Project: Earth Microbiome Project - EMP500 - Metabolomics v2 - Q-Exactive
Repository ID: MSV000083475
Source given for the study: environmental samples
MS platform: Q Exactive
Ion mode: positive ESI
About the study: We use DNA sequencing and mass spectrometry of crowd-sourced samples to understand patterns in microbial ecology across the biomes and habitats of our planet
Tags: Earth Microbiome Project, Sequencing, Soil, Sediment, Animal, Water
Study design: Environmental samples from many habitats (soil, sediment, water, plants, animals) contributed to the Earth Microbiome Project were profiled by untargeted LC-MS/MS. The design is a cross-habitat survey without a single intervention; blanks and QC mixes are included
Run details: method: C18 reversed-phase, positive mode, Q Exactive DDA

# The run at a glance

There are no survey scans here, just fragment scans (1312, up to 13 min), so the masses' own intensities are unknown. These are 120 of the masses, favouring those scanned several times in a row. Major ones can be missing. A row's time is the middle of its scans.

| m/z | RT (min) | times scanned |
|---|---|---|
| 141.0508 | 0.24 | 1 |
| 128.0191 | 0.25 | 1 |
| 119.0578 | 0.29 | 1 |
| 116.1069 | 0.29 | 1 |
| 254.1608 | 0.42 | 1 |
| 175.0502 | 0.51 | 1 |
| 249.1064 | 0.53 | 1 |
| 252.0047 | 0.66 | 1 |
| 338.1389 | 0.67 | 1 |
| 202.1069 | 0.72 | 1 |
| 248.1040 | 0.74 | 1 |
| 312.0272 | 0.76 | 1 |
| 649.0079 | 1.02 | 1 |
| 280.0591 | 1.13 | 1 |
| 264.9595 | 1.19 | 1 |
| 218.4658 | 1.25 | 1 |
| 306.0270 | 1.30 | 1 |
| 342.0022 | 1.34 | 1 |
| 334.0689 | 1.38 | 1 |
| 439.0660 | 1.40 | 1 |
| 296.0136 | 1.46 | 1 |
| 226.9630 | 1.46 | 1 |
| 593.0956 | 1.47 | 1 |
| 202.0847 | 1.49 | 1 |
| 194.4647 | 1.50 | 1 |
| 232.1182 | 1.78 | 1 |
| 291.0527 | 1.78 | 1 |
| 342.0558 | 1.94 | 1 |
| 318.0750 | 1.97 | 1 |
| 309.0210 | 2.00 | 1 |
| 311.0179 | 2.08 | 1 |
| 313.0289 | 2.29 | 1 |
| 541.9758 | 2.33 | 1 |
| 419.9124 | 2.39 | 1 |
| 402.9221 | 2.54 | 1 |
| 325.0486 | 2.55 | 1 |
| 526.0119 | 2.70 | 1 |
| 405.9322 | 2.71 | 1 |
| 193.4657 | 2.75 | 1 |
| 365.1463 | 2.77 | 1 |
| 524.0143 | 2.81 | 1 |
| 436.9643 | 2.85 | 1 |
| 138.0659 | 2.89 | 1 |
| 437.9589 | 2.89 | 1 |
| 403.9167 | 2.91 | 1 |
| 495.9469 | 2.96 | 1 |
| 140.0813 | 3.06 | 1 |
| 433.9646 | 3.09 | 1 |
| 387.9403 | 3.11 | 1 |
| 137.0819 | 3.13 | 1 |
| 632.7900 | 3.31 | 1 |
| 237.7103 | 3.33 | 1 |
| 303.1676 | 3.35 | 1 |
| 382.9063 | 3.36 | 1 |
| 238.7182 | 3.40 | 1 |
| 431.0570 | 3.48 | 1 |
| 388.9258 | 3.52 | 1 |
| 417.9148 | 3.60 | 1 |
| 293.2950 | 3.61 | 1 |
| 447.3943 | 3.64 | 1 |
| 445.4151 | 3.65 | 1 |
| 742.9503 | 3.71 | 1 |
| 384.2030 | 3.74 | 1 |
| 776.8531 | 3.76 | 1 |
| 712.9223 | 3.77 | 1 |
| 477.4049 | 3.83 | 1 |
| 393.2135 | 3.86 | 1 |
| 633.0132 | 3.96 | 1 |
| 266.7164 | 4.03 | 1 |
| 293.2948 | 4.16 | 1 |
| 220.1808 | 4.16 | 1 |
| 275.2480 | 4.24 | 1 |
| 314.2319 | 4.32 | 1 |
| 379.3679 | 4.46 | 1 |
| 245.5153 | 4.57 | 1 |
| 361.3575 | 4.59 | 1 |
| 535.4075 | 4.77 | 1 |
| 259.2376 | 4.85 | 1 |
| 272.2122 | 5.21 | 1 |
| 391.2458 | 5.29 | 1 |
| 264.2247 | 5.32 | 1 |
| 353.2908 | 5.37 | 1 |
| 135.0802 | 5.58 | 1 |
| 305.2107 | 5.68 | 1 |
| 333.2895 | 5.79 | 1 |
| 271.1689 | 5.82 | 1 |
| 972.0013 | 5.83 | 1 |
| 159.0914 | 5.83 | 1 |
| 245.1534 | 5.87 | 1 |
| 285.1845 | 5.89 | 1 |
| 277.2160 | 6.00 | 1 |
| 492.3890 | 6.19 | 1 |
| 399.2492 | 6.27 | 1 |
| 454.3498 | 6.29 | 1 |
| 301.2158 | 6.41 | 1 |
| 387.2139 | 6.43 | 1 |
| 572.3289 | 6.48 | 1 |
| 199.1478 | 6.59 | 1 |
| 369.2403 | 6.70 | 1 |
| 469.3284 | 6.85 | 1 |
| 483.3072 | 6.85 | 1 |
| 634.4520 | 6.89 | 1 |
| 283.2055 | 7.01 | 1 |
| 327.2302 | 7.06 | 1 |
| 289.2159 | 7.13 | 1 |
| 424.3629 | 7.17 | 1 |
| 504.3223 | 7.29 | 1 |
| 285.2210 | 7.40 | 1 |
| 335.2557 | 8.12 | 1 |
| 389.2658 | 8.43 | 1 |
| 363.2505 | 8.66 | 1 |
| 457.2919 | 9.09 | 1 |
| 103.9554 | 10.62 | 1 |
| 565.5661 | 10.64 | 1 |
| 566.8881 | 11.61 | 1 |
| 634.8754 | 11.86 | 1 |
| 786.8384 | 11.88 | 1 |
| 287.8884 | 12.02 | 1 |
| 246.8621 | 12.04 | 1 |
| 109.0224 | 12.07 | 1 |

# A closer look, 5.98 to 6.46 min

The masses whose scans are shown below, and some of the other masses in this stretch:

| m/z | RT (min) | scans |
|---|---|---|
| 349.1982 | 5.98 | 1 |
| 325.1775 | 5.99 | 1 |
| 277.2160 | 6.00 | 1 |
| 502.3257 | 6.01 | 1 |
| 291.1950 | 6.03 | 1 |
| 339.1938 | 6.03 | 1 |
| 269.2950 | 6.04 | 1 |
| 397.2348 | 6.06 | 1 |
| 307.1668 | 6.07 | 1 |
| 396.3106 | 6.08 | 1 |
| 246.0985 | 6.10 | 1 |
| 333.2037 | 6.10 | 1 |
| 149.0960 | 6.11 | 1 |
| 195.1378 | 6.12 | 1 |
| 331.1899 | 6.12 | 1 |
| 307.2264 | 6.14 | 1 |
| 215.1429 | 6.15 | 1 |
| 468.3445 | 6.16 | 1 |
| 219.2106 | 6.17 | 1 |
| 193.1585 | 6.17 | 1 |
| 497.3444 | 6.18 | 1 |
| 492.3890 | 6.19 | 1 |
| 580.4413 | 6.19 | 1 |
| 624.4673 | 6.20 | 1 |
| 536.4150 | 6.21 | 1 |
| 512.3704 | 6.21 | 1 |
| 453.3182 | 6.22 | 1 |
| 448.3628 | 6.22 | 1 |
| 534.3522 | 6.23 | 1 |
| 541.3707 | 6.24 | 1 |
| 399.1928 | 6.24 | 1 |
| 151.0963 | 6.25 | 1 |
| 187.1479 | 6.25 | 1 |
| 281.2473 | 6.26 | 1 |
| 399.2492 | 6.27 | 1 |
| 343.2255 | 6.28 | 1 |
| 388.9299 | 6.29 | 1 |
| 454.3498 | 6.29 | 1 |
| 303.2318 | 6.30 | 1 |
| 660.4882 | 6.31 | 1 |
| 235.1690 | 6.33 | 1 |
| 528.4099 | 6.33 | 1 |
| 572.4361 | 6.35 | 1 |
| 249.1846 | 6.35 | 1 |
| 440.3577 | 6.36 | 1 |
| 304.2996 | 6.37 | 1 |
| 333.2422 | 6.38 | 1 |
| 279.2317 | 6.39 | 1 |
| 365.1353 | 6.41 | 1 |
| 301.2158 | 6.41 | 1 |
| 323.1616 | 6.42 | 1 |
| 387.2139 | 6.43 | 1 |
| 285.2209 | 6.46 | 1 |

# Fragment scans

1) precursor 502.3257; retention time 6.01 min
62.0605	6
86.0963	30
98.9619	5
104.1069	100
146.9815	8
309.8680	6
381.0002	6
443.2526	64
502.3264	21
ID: Likely formula C24H50NO6P ([M+Na]+, ion C24H50NNaO6P+). Likely class: Glycerophospholipids.
Annotated peaks:
- 62.0605 C2H8NO+
- 86.0963 C5H12N+
- 104.1069 C5H14NO+
- 146.9815 C2H5NaO4P+
- 443.2526 C21H41NaO6P+ (loss of C3H9N)
- 502.3264 C24H50NNaO6P+ precursor

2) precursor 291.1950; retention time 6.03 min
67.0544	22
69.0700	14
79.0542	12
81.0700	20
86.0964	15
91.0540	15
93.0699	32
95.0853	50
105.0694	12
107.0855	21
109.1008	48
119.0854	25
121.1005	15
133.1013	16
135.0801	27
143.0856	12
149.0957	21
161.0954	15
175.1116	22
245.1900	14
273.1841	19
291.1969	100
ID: Precursor loses H2O to 273.1841, CH2O2 to 245.1900. By mass alone: 149.0957 C10H13O+, 143.0856 C11H11+, 135.0801 C9H11O+, 133.1013 C10H13+, 119.0854 C9H11+, 109.1008 C8H13+, 107.0855 C8H11+, 105.0694 C8H9+, 95.0853 C7H11+, 93.0699 C7H9+, 91.0540 C7H7+, 86.0964 C5H12N+, 81.0700 C6H9+, 79.0542 C6H7+, 69.0700 C5H9+, 67.0544 C5H7+. No formula scored well. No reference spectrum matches.

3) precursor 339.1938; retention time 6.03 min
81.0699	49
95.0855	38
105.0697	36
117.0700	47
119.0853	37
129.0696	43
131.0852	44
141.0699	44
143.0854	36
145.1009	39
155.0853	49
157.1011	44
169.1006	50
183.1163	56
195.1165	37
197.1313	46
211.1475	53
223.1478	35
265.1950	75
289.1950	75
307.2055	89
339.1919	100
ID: The ion is C20H28NaO3+. Another ion of the same compound would help confirm this.
Annotated peaks:
- 81.0699 C6H9+
- 95.0855 C7H11+
- 105.0697 C8H9+
- 117.0700 C9H9+
- 119.0853 C9H11+
- 129.0696 C10H9+
- 131.0852 C10H11+
- 141.0699 C11H9+
- 143.0854 C11H11+
- 145.1009 C11H13+
- 155.0853 C12H11+
- 157.1011 C12H13+
- 169.1006 C13H13+
- 183.1163 C14H15+
- 195.1165 C15H15+
- 197.1313 C15H17+
- 211.1475 C16H19+
- 223.1478 C17H19+
- 265.1950 C20H25+
- 339.1919 C20H28NaO3+ precursor

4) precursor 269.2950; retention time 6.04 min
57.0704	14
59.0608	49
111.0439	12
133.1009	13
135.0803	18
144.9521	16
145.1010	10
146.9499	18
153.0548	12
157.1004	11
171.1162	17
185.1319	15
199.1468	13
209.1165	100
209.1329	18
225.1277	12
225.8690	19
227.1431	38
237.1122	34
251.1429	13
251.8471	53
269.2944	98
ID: By mass alone: 59.0608 C2H7N2+. No formula scored well. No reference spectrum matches.

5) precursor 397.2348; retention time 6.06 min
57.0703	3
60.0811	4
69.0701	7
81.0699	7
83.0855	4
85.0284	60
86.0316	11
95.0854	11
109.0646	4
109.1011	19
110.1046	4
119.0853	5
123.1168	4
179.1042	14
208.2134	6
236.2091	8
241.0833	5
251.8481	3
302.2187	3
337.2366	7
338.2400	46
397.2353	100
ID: Best ion formula, uncertain: C21H29N6O2+. This scan alone may not settle the call.
Annotated peaks:
- 57.0703 C4H9+
- 60.0811 C3H10N+
- 69.0701 C5H9+
- 81.0699 C6H9+
- 83.0855 C6H11+
- 85.0284 C4H5O2+
- 95.0854 C7H11+
- 109.0646 C7H9O+
- 109.1011 C8H13+
- 119.0853 C9H11+
- 123.1168 C9H15+
- 179.1042 C7H11N6+
- 241.0833 C11H9N6O+
- 397.2353 C21H29N6O2+ precursor

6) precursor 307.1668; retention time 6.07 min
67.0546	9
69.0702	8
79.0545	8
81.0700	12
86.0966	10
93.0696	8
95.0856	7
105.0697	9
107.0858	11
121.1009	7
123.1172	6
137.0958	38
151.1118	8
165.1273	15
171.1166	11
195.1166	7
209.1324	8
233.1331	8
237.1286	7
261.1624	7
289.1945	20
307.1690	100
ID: Precursor loses CH2O2 to 261.1624. By mass alone: 171.1166 C13H15+, 165.1273 C11H17O+, 151.1118 C10H15O+, 137.0958 C9H13O+, 121.1009 C9H13+, 107.0858 C8H11+, 105.0697 C8H9+, 95.0856 C7H11+, 93.0696 C7H9+, 86.0966 C5H12N+, 81.0700 C6H9+, 79.0545 C6H7+, 69.0702 C5H9+, 67.0546 C5H7+. No formula scored well. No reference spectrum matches.

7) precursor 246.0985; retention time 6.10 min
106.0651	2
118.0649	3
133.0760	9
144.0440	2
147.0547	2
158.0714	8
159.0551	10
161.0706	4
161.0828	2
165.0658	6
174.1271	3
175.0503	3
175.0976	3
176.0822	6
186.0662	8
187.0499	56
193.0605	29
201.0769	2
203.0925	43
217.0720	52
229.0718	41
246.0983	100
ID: Tentatively N=C1NC(=O)C(=C2CCNC(=O)c3[nH]ccc32)N1 (C11H11N5O2, [M+H]+).
Annotated peaks:
- 118.0649 C8H8N+
- 133.0760 C8H9N2+
- 144.0440 C9H6NO+
- 158.0714 C9H8N3+ (loss of C2H4N2O2)
- 159.0551 C9H7N2O+ (loss of C2H5N3O)
- 161.0706 C9H9N2O+ (loss of C2H3N3O)
- 165.0658 C8H9N2O2+ (loss of C3H3N3)
- 175.0503 C9H7N2O2+ (loss of C2H5N3)
- 175.0976 C9H11N4+ (loss of C2HNO2)
- 176.0822 C9H10N3O+ (loss of C2H2N2O)
- 186.0662 C10H8N3O+ (loss of CH4N2O)
- 187.0499 C10H7N2O2+ (loss of CH5N3)
- 201.0769 C10H9N4O+ (loss of CH3NO)
- 203.0925 C10H11N4O+ (loss of HNCO)
- 217.0720 C10H9N4O2+ (loss of CH3N)
- 229.0718 C11H9N4O2+ (loss of NH3)
- 246.0983 C11H12N5O2+ precursor
Possible structures for C11H11N5O2 [M+H]+ (probability):
- N=C1NC(=O)C(=C2CCNC(=O)c3[nH]ccc32)N1 (0.59)
- NC1=NC(=C2CNC(=O)c3[nH]ccc3C2)C(=O)N1 (0.06)
- not listed (0.35)

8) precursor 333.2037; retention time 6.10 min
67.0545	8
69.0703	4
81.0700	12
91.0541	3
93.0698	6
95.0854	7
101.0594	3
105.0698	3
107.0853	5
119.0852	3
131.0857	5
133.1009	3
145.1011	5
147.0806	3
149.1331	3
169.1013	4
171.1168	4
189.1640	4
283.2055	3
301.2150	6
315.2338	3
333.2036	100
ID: The ion is C18H30NaO4+. Another ion of the same compound would help confirm this.
Annotated peaks:
- 67.0545 C5H7+
- 69.0703 C5H9+
- 81.0700 C6H9+
- 91.0541 C7H7+
- 93.0698 C7H9+
- 95.0854 C7H11+
- 101.0594 C5H9O2+
- 105.0698 C8H9+
- 107.0853 C8H11+
- 119.0852 C9H11+
- 131.0857 C10H11+
- 133.1009 C10H13+
- 145.1011 C11H13+
- 147.0806 C10H11O+
- 149.1331 C11H17+
- 169.1013 C13H13+
- 171.1168 C13H15+
- 189.1640 C14H21+
- 333.2036 C18H30NaO4+ precursor

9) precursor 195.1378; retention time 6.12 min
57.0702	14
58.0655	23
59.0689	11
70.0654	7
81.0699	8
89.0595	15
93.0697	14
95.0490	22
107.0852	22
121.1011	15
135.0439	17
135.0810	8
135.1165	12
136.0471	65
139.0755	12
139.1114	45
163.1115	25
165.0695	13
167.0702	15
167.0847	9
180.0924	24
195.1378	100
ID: Precursor loses CH4O to 163.1115, C4H8 to 139.0755, C2H4O2 to 135.1165. By mass alone: 163.1115 C11H15O+, 139.1114 C9H15O+, 139.0755 C8H11O2+, 135.1165 C10H15+, 121.1011 C9H13+, 107.0852 C8H11+, 95.0490 C6H7O+, 93.0697 C7H9+, 89.0595 C4H9O2+, 81.0699 C6H9+, 58.0655 C3H8N+, 57.0702 C4H9+. No formula scored well. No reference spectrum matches.

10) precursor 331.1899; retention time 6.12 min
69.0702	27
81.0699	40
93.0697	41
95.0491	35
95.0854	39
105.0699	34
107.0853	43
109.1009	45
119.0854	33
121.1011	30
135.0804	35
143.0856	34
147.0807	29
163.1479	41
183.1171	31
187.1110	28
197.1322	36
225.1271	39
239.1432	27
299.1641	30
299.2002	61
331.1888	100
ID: The ion is C20H27O4+.
Annotated peaks:
- 69.0702 C5H9+
- 81.0699 C6H9+
- 93.0697 C7H9+
- 95.0491 C6H7O+
- 95.0854 C7H11+
- 105.0699 C8H9+
- 107.0853 C8H11+
- 109.1009 C8H13+
- 119.0854 C9H11+
- 121.1011 C9H13+
- 135.0804 C9H11O+
- 143.0856 C11H11+
- 147.0807 C10H11O+
- 163.1479 C12H19+
- 183.1171 C14H15+
- 187.1110 C13H15O+
- 197.1322 C15H17+
- 225.1271 C16H17O+
- 239.1432 C17H19O+ (loss of C3H8O3)
- 299.1641 C19H23O3+ (loss of CH4O)
- 331.1888 C20H27O4+ precursor

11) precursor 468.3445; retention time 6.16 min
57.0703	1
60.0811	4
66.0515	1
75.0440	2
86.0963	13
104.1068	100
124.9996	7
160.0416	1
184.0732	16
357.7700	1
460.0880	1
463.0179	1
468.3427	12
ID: Likely the lipid LPC O-15:0 (C23H50NO6P, [M+H]+).
Annotated peaks:
- 60.0811 C3H10N+
- 86.0963 C5H12N+
- 104.1068 C5H14NO+
- 124.9996 C2H6O4P+
- 184.0732 C5H15NO4P+
- 468.3427 C23H51NO6P+ precursor

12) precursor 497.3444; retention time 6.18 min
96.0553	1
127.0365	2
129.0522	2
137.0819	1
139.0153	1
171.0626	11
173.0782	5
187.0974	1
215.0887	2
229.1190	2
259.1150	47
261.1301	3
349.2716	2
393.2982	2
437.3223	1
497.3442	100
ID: Best ion formula, uncertain: C26H50NaO7+.
Annotated peaks:
- 127.0365 C4H8NaO3+
- 129.0522 C4H10NaO3+
- 171.0626 C6H12NaO4+
- 173.0782 C6H14NaO4+
- 215.0887 C8H16NaO5+
- 259.1150 C10H20NaO6+
- 261.1301 C10H22NaO6+
- 349.2716 C20H38NaO3+
- 497.3442 C26H50NaO7+ precursor

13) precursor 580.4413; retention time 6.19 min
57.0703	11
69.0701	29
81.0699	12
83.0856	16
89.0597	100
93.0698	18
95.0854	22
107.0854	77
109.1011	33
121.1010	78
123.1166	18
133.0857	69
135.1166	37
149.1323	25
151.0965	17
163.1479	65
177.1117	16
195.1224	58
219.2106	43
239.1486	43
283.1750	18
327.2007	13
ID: Likely formula C30H58O9 ([M+NH4]+, ion C30H62NO9+).
Annotated peaks:
- 57.0703 C4H9+
- 69.0701 C5H9+
- 81.0699 C6H9+
- 83.0856 C6H11+
- 89.0597 C4H9O2+
- 93.0698 C7H9+
- 95.0854 C7H11+
- 107.0854 C8H11+
- 109.1011 C8H13+
- 121.1010 C9H13+
- 123.1166 C9H15+
- 133.0857 C6H13O3+
- 135.1166 C10H15+
- 149.1323 C11H17+
- 151.0965 C6H15O4+
- 163.1479 C12H19+
- 177.1117 C8H17O4+
- 195.1224 C8H19O5+
- 219.2106 C16H27+
- 239.1486 C10H23O6+
- 283.1750 C12H27O7+
- 327.2007 C14H31O8+

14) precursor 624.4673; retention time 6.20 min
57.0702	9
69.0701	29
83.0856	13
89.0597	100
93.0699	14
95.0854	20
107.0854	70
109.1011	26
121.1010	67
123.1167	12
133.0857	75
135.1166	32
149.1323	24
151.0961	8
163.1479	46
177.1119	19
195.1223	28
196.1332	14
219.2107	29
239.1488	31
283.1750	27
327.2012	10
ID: Likely formula C32H62O10 ([M+NH4]+, ion C32H66NO10+).
Annotated peaks:
- 57.0702 C4H9+
- 69.0701 C5H9+
- 83.0856 C6H11+
- 89.0597 C4H9O2+
- 93.0699 C7H9+
- 95.0854 C7H11+
- 107.0854 C8H11+
- 109.1011 C8H13+
- 121.1010 C9H13+
- 123.1167 C9H15+
- 133.0857 C6H13O3+
- 135.1166 C10H15+
- 149.1323 C11H17+
- 151.0961 C6H15O4+
- 163.1479 C12H19+
- 177.1119 C8H17O4+
- 195.1223 C8H19O5+
- 196.1332 C11H18NO2+
- 219.2107 C16H27+
- 239.1488 C10H23O6+
- 283.1750 C12H27O7+
- 327.2012 C14H31O8+

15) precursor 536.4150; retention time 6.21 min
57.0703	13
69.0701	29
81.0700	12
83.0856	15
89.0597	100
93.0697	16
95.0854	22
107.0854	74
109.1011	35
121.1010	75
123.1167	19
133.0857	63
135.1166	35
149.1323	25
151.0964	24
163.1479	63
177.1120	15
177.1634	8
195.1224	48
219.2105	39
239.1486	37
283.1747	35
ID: Likely formula C28H54O8 ([M+NH4]+, ion C28H58NO8+).
Annotated peaks:
- 57.0703 C4H9+
- 69.0701 C5H9+
- 81.0700 C6H9+
- 83.0856 C6H11+
- 93.0697 C7H9+
- 95.0854 C7H11+
- 107.0854 C8H11+
- 109.1011 C8H13+
- 121.1010 C9H13+
- 123.1167 C9H15+
- 135.1166 C10H15+
- 149.1323 C11H17+
- 151.0964 C6H15O4+
- 163.1479 C12H19+
- 177.1634 C13H21+
- 195.1224 C8H19O5+
- 219.2105 C16H27+
- 239.1486 C10H23O6+
- 283.1747 C12H27O7+

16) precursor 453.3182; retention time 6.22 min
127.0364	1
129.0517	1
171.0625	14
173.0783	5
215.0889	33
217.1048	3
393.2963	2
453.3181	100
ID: Best ion formula, uncertain: C24H46NaO6+.
Annotated peaks:
- 171.0625 C6H12NaO4+
- 173.0783 C6H14NaO4+
- 215.0889 C8H16NaO5+
- 217.1048 C8H18NaO5+
- 393.2963 C22H42NaO4+ (loss of C2H4O2)
- 453.3181 C24H46NaO6+ precursor

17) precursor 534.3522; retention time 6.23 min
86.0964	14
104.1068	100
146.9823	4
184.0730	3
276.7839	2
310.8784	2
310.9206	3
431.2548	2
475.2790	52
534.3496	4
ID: Likely formula C25H54NO7P ([M+Na]+, ion C25H54NNaO7P+). Likely class: Glycerophospholipids.
Annotated peaks:
- 86.0964 C5H12N+
- 104.1068 C5H14NO+
- 475.2790 C22H45NaO7P+ (loss of C3H9N)
- 534.3496 C25H54NNaO7P+ precursor

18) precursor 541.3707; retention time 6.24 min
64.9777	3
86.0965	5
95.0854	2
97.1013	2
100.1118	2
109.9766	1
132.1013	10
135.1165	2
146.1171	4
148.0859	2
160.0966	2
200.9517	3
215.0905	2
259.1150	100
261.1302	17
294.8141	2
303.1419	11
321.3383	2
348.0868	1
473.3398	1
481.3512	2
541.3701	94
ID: Appears at about the same time as scan 15, and the two masses fit one molecule, C28H54O8, as [M+NH4]+ there and [M+Na]+ here. The ion is then C28H54NaO8+.
Annotated peaks:
- 259.1150 C10H20NaO6+
- 261.1302 C10H22NaO6+
- 303.1419 C12H24NaO7+
- 541.3701 C28H54NaO8+ precursor
Possible structures for C28H54O8 [M+Na]+ (probability):
- CCCCCCCCCCCCCCCC(=O)OCCOCCOCCOCCOCCC(=O)OC (0.07)
- CCCCCCCCCCCCCCCC(=O)OCCOCCOCCOCCOCCOC(C)=O (0.03)
- not listed (0.90)

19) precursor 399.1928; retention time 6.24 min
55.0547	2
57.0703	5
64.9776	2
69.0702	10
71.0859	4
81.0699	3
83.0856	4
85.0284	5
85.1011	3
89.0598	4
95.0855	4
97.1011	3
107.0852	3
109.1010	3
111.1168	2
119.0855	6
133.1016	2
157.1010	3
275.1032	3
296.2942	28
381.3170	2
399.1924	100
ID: Best ion formula, uncertain: C25H28NaO3+. Another ion of the same compound would help confirm this.
Annotated peaks:
- 55.0547 C4H7+
- 57.0703 C4H9+
- 69.0702 C5H9+
- 71.0859 C5H11+
- 81.0699 C6H9+
- 83.0856 C6H11+
- 85.0284 C4H5O2+
- 85.1011 C6H13+
- 95.0855 C7H11+
- 97.1011 C7H13+
- 107.0852 C8H11+
- 109.1010 C8H13+
- 111.1168 C8H15+
- 119.0855 C9H11+
- 133.1016 C10H13+
- 157.1010 C12H13+
- 275.1032 C17H16NaO2+
- 399.1924 C25H28NaO3+ precursor

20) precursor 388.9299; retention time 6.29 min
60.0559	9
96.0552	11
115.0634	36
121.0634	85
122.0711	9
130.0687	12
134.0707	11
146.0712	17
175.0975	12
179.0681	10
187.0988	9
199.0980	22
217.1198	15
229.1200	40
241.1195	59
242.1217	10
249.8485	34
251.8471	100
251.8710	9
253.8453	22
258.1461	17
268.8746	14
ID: By mass alone: 146.0712 C8H8N3+, 134.0707 C7H8N3+, 122.0711 C6H8N3+, 96.0552 C4H6N3+. No formula scored well. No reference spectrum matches.

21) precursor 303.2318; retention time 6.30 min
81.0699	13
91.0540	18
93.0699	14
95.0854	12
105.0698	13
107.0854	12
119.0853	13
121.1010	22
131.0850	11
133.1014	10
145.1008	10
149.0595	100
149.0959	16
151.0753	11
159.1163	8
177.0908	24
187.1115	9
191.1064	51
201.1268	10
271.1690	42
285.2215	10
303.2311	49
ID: The ion is C20H31O2+.
Annotated peaks:
- 81.0699 C6H9+
- 91.0540 C7H7+
- 93.0699 C7H9+
- 95.0854 C7H11+
- 105.0698 C8H9+
- 107.0854 C8H11+
- 119.0853 C9H11+
- 121.1010 C9H13+
- 131.0850 C10H11+
- 133.1014 C10H13+
- 145.1008 C11H13+
- 149.0595 C9H9O2+
- 149.0959 C10H13O+
- 151.0753 C9H11O2+
- 159.1163 C12H15+
- 177.0908 C11H13O2+
- 187.1115 C13H15O+
- 191.1064 C12H15O2+
- 201.1268 C14H17O+
- 285.2215 C20H29O+ (loss of H2O)
- 303.2311 C20H31O2+ precursor

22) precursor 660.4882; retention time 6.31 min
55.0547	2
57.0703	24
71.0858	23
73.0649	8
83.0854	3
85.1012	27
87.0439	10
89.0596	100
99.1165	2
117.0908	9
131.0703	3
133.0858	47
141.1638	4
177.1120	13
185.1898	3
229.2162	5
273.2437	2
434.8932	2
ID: Likely formula C32H66O12 ([M+NH4]+, ion C32H70NO12+). Likely class: Organooxygen compounds.
Annotated peaks:
- 57.0703 C4H9+
- 71.0858 C5H11+
- 73.0649 C4H9O+
- 85.1012 C6H13+
- 87.0439 C4H7O2+
- 89.0596 C4H9O2+
- 117.0908 C6H13O2+
- 133.0858 C6H13O3+
- 177.1120 C8H17O4+
- 229.2162 C14H29O2+
Possible structures for C32H66O12 [M+NH4]+ (probability):
- CCCCCCCCCCOCCOCCOCCOCCOCCOCCOCCOCCOCCOCCOCCO (0.58)
- not listed (0.42)

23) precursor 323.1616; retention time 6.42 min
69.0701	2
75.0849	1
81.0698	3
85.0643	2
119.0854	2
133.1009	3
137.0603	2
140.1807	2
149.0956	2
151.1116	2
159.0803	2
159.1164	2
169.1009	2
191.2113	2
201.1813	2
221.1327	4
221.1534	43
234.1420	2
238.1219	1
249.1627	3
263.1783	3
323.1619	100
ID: The ion is C19H24NaO3+. Another ion of the same compound would help confirm this.
Annotated peaks:
- 69.0701 C5H9+
- 81.0698 C6H9+
- 85.0643 C5H9O+
- 119.0854 C9H11+
- 133.1009 C10H13+
- 151.1116 C10H15O+
- 159.1164 C12H15+
- 169.1009 C13H13+
- 221.1327 C17H17+
- 221.1534 C14H21O2+
- 249.1627 C19H21+
- 323.1619 C19H24NaO3+ precursor

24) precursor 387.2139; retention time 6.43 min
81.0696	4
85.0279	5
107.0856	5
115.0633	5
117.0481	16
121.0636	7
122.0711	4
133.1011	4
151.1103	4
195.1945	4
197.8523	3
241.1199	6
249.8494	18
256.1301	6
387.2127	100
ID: Best ion formula, uncertain: C21H32NaO5+. Another ion of the same compound would help confirm this.

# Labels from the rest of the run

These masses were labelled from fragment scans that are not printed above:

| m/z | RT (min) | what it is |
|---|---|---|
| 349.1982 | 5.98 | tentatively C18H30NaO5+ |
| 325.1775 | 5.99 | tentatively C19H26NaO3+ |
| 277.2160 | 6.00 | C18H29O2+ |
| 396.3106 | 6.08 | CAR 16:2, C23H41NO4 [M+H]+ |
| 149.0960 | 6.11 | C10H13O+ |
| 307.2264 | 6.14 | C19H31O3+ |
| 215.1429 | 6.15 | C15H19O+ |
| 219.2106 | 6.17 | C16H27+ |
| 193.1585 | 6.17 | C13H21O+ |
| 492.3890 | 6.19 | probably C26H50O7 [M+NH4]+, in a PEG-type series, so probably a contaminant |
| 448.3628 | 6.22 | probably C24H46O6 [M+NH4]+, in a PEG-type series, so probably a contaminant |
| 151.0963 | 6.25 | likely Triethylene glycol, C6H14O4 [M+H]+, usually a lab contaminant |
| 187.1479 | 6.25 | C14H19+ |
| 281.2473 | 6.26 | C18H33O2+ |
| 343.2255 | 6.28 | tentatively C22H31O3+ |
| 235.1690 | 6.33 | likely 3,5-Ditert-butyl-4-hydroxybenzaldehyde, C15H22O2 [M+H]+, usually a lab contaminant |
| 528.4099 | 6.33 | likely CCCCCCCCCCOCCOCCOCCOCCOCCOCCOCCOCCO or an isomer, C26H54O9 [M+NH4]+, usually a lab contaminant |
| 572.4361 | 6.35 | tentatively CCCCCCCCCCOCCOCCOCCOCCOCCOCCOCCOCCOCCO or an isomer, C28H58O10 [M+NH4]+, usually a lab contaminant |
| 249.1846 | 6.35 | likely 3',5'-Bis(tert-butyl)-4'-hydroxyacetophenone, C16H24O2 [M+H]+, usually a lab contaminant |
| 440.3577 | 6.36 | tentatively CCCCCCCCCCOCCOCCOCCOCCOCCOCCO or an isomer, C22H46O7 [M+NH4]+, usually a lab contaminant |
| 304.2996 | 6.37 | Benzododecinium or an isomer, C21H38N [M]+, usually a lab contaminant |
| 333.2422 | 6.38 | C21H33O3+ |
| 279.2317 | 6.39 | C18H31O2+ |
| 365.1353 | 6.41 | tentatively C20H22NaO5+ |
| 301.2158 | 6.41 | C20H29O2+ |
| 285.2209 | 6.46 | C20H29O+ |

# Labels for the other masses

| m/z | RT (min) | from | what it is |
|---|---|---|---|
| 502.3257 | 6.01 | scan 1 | probably C24H50NO6P [M+Na]+ |
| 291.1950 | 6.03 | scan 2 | no label |
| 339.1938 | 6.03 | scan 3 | probably C20H28NaO3+ |
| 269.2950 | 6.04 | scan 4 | no label |
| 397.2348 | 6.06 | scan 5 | tentatively C21H29N6O2+ |
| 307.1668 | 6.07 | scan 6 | no label |
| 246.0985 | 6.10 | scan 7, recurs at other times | tentatively N=C1NC(=O)C(=C2CCNC(=O)c3[nH]ccc32)N1, C11H11N5O2 [M+H]+ (perhaps background, or a peak's tail) |
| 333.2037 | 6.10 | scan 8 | probably C18H30NaO4+ |
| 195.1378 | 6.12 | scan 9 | no label |
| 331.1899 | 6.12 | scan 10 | C20H27O4+ |
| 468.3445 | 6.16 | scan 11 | likely LPC O-15:0, C23H50NO6P [M+H]+ |
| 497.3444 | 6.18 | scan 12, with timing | probably [M+Na]+ of the molecule that gives 492.3890 (C26H50O7), in a PEG-type series, so probably a contaminant |
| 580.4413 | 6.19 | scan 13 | probably C30H58O9 [M+NH4]+, in a PEG-type series, so probably a contaminant |
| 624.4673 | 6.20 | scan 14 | probably C32H62O10 [M+NH4]+, in a PEG-type series, so probably a contaminant |
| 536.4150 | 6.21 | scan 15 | probably C28H54O8 [M+NH4]+, in a PEG-type series, so probably a contaminant |
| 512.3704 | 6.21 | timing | probably [M+H]+ of the molecule that gives 534.3522 (C25H54NO7P) |
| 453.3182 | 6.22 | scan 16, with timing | probably [M+Na]+ of the molecule that gives 448.3628 (C24H46O6), in a PEG-type series, so probably a contaminant |
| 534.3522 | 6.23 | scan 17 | probably C25H54NO7P [M+Na]+ |
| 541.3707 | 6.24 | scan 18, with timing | probably [M+Na]+ of the molecule that gives 536.4150 (C28H54O8), in a PEG-type series, so probably a contaminant |
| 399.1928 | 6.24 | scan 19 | tentatively C25H28NaO3+ |
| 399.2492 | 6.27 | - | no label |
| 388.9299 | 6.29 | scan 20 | no label |
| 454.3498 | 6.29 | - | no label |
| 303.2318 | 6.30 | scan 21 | C20H31O2+ |
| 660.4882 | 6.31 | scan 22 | probably C32H66O12 [M+NH4]+ |
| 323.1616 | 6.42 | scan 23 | probably C19H24NaO3+ |
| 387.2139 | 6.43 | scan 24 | tentatively C21H32NaO5+ |

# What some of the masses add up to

- At 6.19 min, 2 masses probably come from one molecule, C26H50O7, in a PEG-type series, so probably a contaminant: 492.3890 [M+NH4]+ and 497.3444 [M+Na]+.
- At 6.21 min, 2 masses probably come from one molecule, C28H54O8, in a PEG-type series, so probably a contaminant: 536.4150 [M+NH4]+ and 541.3707 [M+Na]+.
- At 6.22 min, 2 masses probably come from one molecule, C24H46O6, in a PEG-type series, so probably a contaminant: 448.3628 [M+NH4]+ and 453.3182 [M+Na]+.
- At 6.23 min, 2 masses probably come from one molecule, C25H54NO7P: 534.3522 [M+Na]+ and 512.3704 [M+H]+.